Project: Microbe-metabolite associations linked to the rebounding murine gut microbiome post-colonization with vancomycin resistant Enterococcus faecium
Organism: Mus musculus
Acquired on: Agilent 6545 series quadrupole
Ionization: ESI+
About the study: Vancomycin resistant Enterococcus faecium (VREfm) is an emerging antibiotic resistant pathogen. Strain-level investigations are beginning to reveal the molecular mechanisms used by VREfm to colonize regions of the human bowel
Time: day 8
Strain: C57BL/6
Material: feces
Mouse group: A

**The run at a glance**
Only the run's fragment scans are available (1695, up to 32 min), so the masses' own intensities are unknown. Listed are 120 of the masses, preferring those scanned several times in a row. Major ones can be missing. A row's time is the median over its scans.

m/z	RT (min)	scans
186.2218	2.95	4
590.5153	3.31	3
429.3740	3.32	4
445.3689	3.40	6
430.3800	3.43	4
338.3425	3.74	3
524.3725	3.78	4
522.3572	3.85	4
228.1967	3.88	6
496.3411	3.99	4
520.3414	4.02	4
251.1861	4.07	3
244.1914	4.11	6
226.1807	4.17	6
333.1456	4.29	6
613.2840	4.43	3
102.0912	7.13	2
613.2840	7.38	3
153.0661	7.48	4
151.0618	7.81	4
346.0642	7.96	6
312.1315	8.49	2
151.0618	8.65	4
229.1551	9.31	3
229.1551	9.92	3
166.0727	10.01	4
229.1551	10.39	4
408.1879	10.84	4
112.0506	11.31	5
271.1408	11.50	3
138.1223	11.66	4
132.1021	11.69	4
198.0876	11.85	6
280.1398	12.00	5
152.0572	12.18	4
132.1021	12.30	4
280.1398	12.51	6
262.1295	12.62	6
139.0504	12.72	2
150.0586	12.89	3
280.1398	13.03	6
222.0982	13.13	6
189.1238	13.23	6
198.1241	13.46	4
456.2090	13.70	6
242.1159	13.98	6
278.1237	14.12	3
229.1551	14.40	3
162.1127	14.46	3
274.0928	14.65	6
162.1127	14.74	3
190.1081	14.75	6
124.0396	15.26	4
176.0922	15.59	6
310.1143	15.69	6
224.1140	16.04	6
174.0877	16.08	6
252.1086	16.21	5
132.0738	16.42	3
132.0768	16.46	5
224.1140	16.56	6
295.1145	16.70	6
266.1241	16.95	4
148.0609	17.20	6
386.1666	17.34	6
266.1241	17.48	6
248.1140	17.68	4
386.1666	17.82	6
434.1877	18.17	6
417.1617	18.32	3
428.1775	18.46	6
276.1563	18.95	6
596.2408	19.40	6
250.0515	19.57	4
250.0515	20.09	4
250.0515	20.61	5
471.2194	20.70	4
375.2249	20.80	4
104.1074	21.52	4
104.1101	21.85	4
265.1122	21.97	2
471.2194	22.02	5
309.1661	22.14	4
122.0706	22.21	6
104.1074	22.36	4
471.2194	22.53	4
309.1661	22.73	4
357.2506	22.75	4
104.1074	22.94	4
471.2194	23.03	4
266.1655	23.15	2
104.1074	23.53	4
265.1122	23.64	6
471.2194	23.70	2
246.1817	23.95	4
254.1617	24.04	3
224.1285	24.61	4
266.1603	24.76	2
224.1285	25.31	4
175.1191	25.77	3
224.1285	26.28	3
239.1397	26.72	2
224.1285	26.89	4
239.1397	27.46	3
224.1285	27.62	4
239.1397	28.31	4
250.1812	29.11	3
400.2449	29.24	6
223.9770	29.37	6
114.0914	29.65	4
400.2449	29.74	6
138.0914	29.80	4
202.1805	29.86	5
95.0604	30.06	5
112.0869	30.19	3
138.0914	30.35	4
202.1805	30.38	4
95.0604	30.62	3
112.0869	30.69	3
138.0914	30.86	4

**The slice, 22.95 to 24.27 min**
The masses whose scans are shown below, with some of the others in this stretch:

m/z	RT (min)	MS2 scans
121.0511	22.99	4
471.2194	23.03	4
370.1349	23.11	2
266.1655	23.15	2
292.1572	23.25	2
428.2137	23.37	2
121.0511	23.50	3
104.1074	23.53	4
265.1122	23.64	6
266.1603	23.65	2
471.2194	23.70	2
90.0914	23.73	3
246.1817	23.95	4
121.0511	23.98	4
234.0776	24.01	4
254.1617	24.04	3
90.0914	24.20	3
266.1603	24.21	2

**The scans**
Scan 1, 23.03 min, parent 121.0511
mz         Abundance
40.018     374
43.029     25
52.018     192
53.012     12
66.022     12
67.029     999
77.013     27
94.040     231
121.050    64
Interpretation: Putatively Purine (C5H4N4, [M+H]+): c1ncc2nc[nH]c2n1. (Organoheterocyclic compounds / Imidazopyrimidines).
Annotated peaks:
  40.018 C2H2N+ (loss of C3H3N3)
  52.018 C3H2N+ (loss of C2H3N3)
  67.029 C3H3N2+ (loss of C2H2N2)
  94.040 C4H4N3+ (loss of HCN)
  121.050 precursor

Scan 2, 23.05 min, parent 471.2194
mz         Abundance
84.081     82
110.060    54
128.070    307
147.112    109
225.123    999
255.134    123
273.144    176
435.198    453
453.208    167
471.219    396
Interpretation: Composition C18H35N2O12+; not identified further. Confidence 0.98.
Annotated peaks:
  84.081 C5H10N+
  110.060 C6H8NO+
  128.070 C6H10NO2+
  147.112 C6H15N2O2+
  225.123 C11H17N2O3+
  255.134 C12H19N2O4+
  273.144 C12H21N2O5+ (loss of C6H14O7)
  471.219 precursor

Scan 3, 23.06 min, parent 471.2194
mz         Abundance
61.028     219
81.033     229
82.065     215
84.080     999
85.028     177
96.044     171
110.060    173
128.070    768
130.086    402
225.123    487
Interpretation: Likely formula C18H34N2O12 ([M+H]+, ion C18H35N2O12+). Confidence 0.93.
Annotated peaks:
  61.028 C2H5O2+
  81.033 C5H5O+
  82.065 C5H8N+
  84.080 C5H10N+
  85.028 C4H5O2+
  96.044 C5H6NO+
  110.060 C6H8NO+
  128.070 C6H10NO2+
  130.086 C6H12NO2+
  225.123 C11H17N2O3+
Candidates for C18H34N2O12 [M+H]+, with the chance of each:
  NC(CCCCNCC(=O)C(O)C(OC1OC(CO)C(O)C(O)C1O)C(O)CO)C(=O)O, p=0.10
  NC(CCCCNCC1(O)OCC(O)C(OC2OC(CO)C(O)C(O)C2O)C1O)C(=O)O, p=0.05
  O=C(O)C(CCCCNCC(=O)C(O)C(O)C(O)CO)NCC(=O)C(O)C(O)C(O)CO, p=0.04
  not listed, p=0.81

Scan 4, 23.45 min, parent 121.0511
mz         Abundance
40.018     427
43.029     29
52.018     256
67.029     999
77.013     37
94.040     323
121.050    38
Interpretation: C5H4N4, seen as [M+H]+. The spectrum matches Purine, c1ncc2nc[nH]c2n1 (MSI level 2). Class: Imidazopyrimidines.
Annotated peaks:
  40.018 C2H2N+ (loss of C3H3N3)
  52.018 C3H2N+ (loss of C2H3N3)
  67.029 C3H3N2+ (loss of C2H2N2)
  94.040 C4H4N3+ (loss of HCN)
  121.050 precursor

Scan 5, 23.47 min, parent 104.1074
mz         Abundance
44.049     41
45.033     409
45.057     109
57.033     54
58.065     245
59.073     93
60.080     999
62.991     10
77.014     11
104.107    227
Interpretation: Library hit: Choline; C5H14NO; [M]+; C[N+](C)(C)CCO. Class: Organic nitrogen compounds / Organonitrogen compounds.
Annotated peaks:
  44.049 C2H6N+ (loss of C3H8O)
  45.033 C2H5O+ (loss of C3H9N)
  58.065 C3H8N+ dimethyliminium
  60.080 C3H10N+ protonated trimethylamine
  104.107 precursor

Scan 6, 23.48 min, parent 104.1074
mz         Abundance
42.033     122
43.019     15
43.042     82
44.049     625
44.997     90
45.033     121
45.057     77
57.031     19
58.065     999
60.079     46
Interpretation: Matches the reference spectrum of Choline. Formula C5H14NO, ion [M]+, structure C[N+](C)(C)CCO. Compound class: Organic nitrogen compounds / Organonitrogen compounds.
Annotated peaks:
  42.033 C2H4N+
  43.019 C2H3O+
  44.049 C2H6N+ (loss of C3H8O)
  45.033 C2H5O+ (loss of C3H9N)
  58.065 C3H8N+ dimethyliminium

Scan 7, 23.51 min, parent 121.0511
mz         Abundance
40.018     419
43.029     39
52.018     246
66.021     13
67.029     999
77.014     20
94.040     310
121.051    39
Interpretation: [M+H]+, C5H4N4, n1cncc2nc[nH]c12, Purine [level 2]. Compound class: Imidazopyrimidines.
Annotated peaks:
  40.018 C2H2N+ (loss of C3H3N3)
  52.018 C3H2N+ (loss of C2H3N3)
  67.029 C3H3N2+ (loss of C2H2N2)
  94.040 C4H4N3+ (loss of HCN)
  121.051 precursor

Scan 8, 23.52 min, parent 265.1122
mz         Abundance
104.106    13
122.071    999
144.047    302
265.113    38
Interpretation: Composition C12H17N4OS+; not identified further. Confidence 1.00. Likely class: Diazines.
Annotated peaks:
  122.071 C6H8N3+ (loss of C6H9NOS)
  144.047 C6H10NOS+ (loss of C6H7N3)
  265.113 precursor

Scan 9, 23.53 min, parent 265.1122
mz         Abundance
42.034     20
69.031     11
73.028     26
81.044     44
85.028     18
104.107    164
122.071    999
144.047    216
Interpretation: Composition C12H17N4OS+; not identified further. Confidence 1.00. Likely class: Diazines.
Annotated peaks:
  81.044 C4H5N2+ (loss of C8H12N2OS)
  122.071 C6H8N3+ (loss of C6H9NOS)
  144.047 C6H10NOS+ (loss of C6H7N3)

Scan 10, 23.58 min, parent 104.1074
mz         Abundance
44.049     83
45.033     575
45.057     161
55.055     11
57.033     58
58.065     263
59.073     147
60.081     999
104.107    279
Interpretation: Putatively Choline (C5H14NO, [M]+): C[N+](C)(C)CCO Stereochemistry is not determined. (Organonitrogen compounds).
Annotated peaks:
  44.049 C2H6N+ (loss of C3H8O)
  45.033 C2H5O+ (loss of C3H9N)
  58.065 C3H8N+ dimethyliminium
  60.081 C3H10N+ protonated trimethylamine
  104.107 precursor

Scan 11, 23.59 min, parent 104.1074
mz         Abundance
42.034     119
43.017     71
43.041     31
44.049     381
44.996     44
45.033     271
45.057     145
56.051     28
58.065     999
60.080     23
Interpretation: Putatively Choline (C5H14NO, [M]+): C[N+](C)(C)CCO. Belongs to Organic nitrogen compounds > Organonitrogen compounds.
Annotated peaks:
  42.034 C2H4N+
  44.049 C2H6N+ (loss of C3H8O)
  45.033 C2H5O+ (loss of C3H9N)
  58.065 C3H8N+ dimethyliminium
  60.080 C3H10N+ protonated trimethylamine

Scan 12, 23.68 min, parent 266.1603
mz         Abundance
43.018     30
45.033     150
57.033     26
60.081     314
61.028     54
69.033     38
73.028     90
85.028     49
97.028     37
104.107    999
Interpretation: Likely formula C11H24NO6 ([M]+, ion C11H24NO6+). Confidence 0.98. Likely class: Organooxygen compounds.
Annotated peaks:
  45.033 C2H5O+
  60.081 C3H10N+
  61.028 C2H5O2+
  73.028 C3H5O2+ (loss of C8H19NO4)
  85.028 C4H5O2+
  104.107 C5H14NO+ (loss of C6H10O5)
Candidates for C11H24NO6 [M]+, with the chance of each:
  C[N+](C)(C)CCOC1OC(CO)C(O)C(O)C1O, p=0.49
  C[N+](C)(C)CCOC1(CO)OC(CO)C(O)C1O (in silico), p=0.05
  not listed, p=0.46

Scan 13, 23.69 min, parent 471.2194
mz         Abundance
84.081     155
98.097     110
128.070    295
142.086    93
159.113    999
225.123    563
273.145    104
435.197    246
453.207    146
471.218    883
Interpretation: Composition C18H35N2O12+; not identified further. Confidence 0.99.
Annotated peaks:
  84.081 C5H10N+
  98.097 C6H12N+
  128.070 C6H10NO2+
  142.086 C7H12NO2+
  159.113 C7H15N2O2+
  225.123 C11H17N2O3+
  435.197 C18H31N2O10+ (loss of 2 H2O)
  453.207 C18H33N2O11+ (loss of H2O)
  471.218 precursor

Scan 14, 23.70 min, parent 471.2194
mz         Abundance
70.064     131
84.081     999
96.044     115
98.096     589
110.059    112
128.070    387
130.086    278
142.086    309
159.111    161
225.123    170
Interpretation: Composition C18H35N2O12+; not identified further. Confidence 0.91.
Annotated peaks:
  70.064 C4H8N+
  84.081 C5H10N+
  96.044 C5H6NO+
  98.096 C6H12N+
  110.059 C6H8NO+
  128.070 C6H10NO2+
  130.086 C6H12NO2+
  142.086 C7H12NO2+
  225.123 C11H17N2O3+

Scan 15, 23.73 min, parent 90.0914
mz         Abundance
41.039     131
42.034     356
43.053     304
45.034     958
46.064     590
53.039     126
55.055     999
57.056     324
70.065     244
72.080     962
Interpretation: Composition C4H12NO+; not identified further. Possibly formed in the source. Confidence 1.00.
Annotated peaks:
  41.039 C3H5+
  42.034 C2H4N+
  43.053 C3H7+ (loss of CH5NO)
  45.034 C2H5O+ (loss of C2H7N)
  46.064 C2H8N+ (loss of C2H4O)
  55.055 C4H7+ (loss of H2O + NH3)
  72.080 C4H10N+ (loss of H2O)

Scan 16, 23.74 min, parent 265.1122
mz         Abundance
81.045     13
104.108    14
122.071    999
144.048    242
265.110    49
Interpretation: Composition C12H17N4OS+; not identified further. Confidence 1.00. Likely class: Diazines.
Annotated peaks:
  122.071 C6H8N3+ (loss of C6H9NOS)
  144.048 C6H10NOS+ (loss of C6H7N3)
  265.110 precursor

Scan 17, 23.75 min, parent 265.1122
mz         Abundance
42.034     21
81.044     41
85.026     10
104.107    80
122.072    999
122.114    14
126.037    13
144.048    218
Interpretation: Composition C12H17N4OS+; not identified further. Confidence 1.00. Likely class: Diazines.
Annotated peaks:
  81.044 C4H5N2+ (loss of C8H12N2OS)
  122.072 C6H8N3+ (loss of C6H9NOS)
  144.048 C6H10NOS+ (loss of C6H7N3)

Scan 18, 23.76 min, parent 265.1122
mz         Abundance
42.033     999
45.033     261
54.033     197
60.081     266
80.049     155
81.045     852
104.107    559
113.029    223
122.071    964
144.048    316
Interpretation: [M]+ of C12H17N4OS. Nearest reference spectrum Thiamine, Cc1ncc(C[n+]2csc(CCO)c2C)c(N)n1; the fit is partial, so an isomer is as likely. (Diazines).
Annotated peaks:
  42.033 C2H4N+
  54.033 C3H4N+
  80.049 C5H6N+ (loss of C7H11N3OS)
  81.045 C4H5N2+ (loss of C8H12N2OS)
  122.071 C6H8N3+ (loss of C6H9NOS)

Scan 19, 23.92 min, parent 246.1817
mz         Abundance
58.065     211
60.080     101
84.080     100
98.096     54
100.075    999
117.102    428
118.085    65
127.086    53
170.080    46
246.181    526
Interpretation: Likely formula C11H24N3O3 ([M]+, ion C11H24N3O3+). Confidence 0.71. Likely class: Carboxylic acids and derivatives.
Annotated peaks:
  58.065 C3H8N+ (loss of C8H16N2O3)
  60.080 C3H10N+ (loss of C8H14N2O3)
  84.080 C5H10N+ (loss of C6H14N2O3)
  98.096 C6H12N+ (loss of C5H12N2O3)
  100.075 C5H10NO+ (loss of C6H14N2O2)
  117.102 C5H13N2O+ (loss of C6H11NO2)
  118.085 C5H12NO2+ (loss of C6H12N2O)
  127.086 C6H11N2O+ (loss of C5H13NO2)
  246.181 precursor
Candidates for C11H24N3O3 [M]+, with the chance of each:
  C[N+](C)(C)CC(=O)NCCCCC(N)C(=O)O, p=0.22
  C[N+](C)(C)CC(=O)NC(CCCCN)C(=O)O (in silico), p=0.12
  not listed, p=0.66

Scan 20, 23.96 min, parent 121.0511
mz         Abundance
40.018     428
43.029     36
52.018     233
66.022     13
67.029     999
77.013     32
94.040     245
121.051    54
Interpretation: Purine, C5H4N4, [M+H]+, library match (level 2). SMILES c1ncc2nc[nH]c2n1. Belongs to Organoheterocyclic compounds > Imidazopyrimidines.
Annotated peaks:
  40.018 C2H2N+ (loss of C3H3N3)
  52.018 C3H2N+ (loss of C2H3N3)
  67.029 C3H3N2+ (loss of C2H2N2)
  94.040 C4H4N3+ (loss of HCN)
  121.051 precursor

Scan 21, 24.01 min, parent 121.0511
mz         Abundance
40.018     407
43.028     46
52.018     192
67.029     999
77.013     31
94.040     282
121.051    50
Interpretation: Putatively Purine (C5H4N4, [M+H]+): c1ncc2nc[nH]c2n1. (Organoheterocyclic compounds / Imidazopyrimidines).
Annotated peaks:
  40.018 C2H2N+ (loss of C3H3N3)
  52.018 C3H2N+ (loss of C2H3N3)
  67.029 C3H3N2+ (loss of C2H2N2)
  94.040 C4H4N3+ (loss of HCN)
  121.051 precursor

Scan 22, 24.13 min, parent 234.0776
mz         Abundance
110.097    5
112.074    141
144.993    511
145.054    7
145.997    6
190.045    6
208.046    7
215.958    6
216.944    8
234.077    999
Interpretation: Likely formula C7H17NO4S ([M+Na]+, ion C7H17NNaO4S+). Confidence 0.96. Likely class: Organic sulfonic acids and derivatives.
Annotated peaks:
  112.074 C4H11NNaO+ (loss of C3H6O3S)
  144.993 C3H6NaO3S+ (loss of C4H11NO)
  234.077 precursor
Candidates for C7H17NO4S [M+Na]+, with the chance of each:
  C[N+](C)(CCO)CCCS(=O)(=O)[O-], p=0.46
  not listed, p=0.54

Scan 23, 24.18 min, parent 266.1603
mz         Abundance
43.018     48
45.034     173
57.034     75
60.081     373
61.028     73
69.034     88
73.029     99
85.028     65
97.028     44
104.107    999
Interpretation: Likely formula C11H24NO6 ([M]+, ion C11H24NO6+). Confidence 0.97. Likely class: Organooxygen compounds.
Annotated peaks:
  43.018 C2H3O+
  45.034 C2H5O+
  57.034 C3H5O+
  60.081 C3H10N+
  61.028 C2H5O2+
  69.034 C4H5O+
  73.029 C3H5O2+ (loss of C8H19NO4)
  85.028 C4H5O2+
  97.028 C5H5O2+
  104.107 C5H14NO+ (loss of C6H10O5)
Candidates for C11H24NO6 [M]+, with the chance of each:
  C[N+](C)(C)CCOC1OC(CO)C(O)C(O)C1O, p=0.49
  C[N+](C)(C)CCOC1(CO)OC(CO)C(O)C1O (in silico), p=0.05
  not listed, p=0.46

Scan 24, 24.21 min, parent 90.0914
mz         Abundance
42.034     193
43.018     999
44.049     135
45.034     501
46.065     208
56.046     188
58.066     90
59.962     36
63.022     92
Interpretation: Likely formula C4H11NO ([M+H]+, ion C4H12NO+). Confidence 0.97. Likely class: Organonitrogen compounds.
Annotated peaks:
  42.034 C2H4N+
  43.018 C2H3O+
  44.049 C2H6N+ (loss of C2H6O)
  45.034 C2H5O+ (loss of C2H7N)
  46.065 C2H8N+ (loss of C2H4O)
Candidates for C4H11NO [M+H]+, with the chance of each:
  Dimethylethanolamine, CN(C)CCO, p=0.35
  not listed, p=0.65

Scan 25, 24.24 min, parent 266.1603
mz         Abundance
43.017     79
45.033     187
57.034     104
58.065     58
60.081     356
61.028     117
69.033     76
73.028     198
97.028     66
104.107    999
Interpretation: Likely formula C11H24NO6 ([M]+, ion C11H24NO6+). Confidence 0.97. Likely class: Organooxygen compounds.
Annotated peaks:
  43.017 C2H3O+
  45.033 C2H5O+
  57.034 C3H5O+
  58.065 C3H8N+
  60.081 C3H10N+
  61.028 C2H5O2+
  69.033 C4H5O+
  73.028 C3H5O2+ (loss of C8H19NO4)
  97.028 C5H5O2+
  104.107 C5H14NO+ (loss of C6H10O5)
Candidates for C11H24NO6 [M]+, with the chance of each:
  C[N+](C)(C)CCOC1OC(CO)C(O)C(O)C1O, p=0.49
  C[N+](C)(C)CCOC1(CO)OC(CO)C(O)C1O (in silico), p=0.05
  not listed, p=0.46

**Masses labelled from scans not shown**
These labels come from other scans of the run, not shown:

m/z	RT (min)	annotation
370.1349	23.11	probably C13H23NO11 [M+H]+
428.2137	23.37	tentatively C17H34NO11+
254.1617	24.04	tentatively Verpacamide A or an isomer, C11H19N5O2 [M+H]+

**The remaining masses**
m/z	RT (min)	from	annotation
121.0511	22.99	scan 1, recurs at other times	putatively Purine, C5H4N4 [M+H]+ (perhaps background, or a peak's tail)
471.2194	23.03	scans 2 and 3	probably C18H34N2O12 [M+H]+
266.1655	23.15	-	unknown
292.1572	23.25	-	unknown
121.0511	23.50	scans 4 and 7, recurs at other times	putatively Purine, C5H4N4 [M+H]+ (perhaps background, or a peak's tail)
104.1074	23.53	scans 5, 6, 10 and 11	putatively Choline, C5H14NO [M]+
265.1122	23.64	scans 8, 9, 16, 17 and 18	tentatively Thiamine or an isomer, C12H17N4OS [M]+
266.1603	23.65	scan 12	probably C11H24NO6 [M]+
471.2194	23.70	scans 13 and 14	C18H35N2O12+
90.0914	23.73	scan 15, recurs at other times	C4H12NO+ (perhaps background, or a peak's tail)
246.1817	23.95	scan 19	probably C11H24N3O3 [M]+
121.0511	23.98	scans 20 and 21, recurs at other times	putatively Purine, C5H4N4 [M+H]+ (perhaps background, or a peak's tail)
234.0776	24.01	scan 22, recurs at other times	probably C7H17NO4S [M+Na]+ (perhaps background, or a peak's tail)
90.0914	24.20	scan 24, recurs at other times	probably C4H11NO [M+H]+ (perhaps background, or a peak's tail)
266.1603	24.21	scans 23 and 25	probably C11H24NO6 [M]+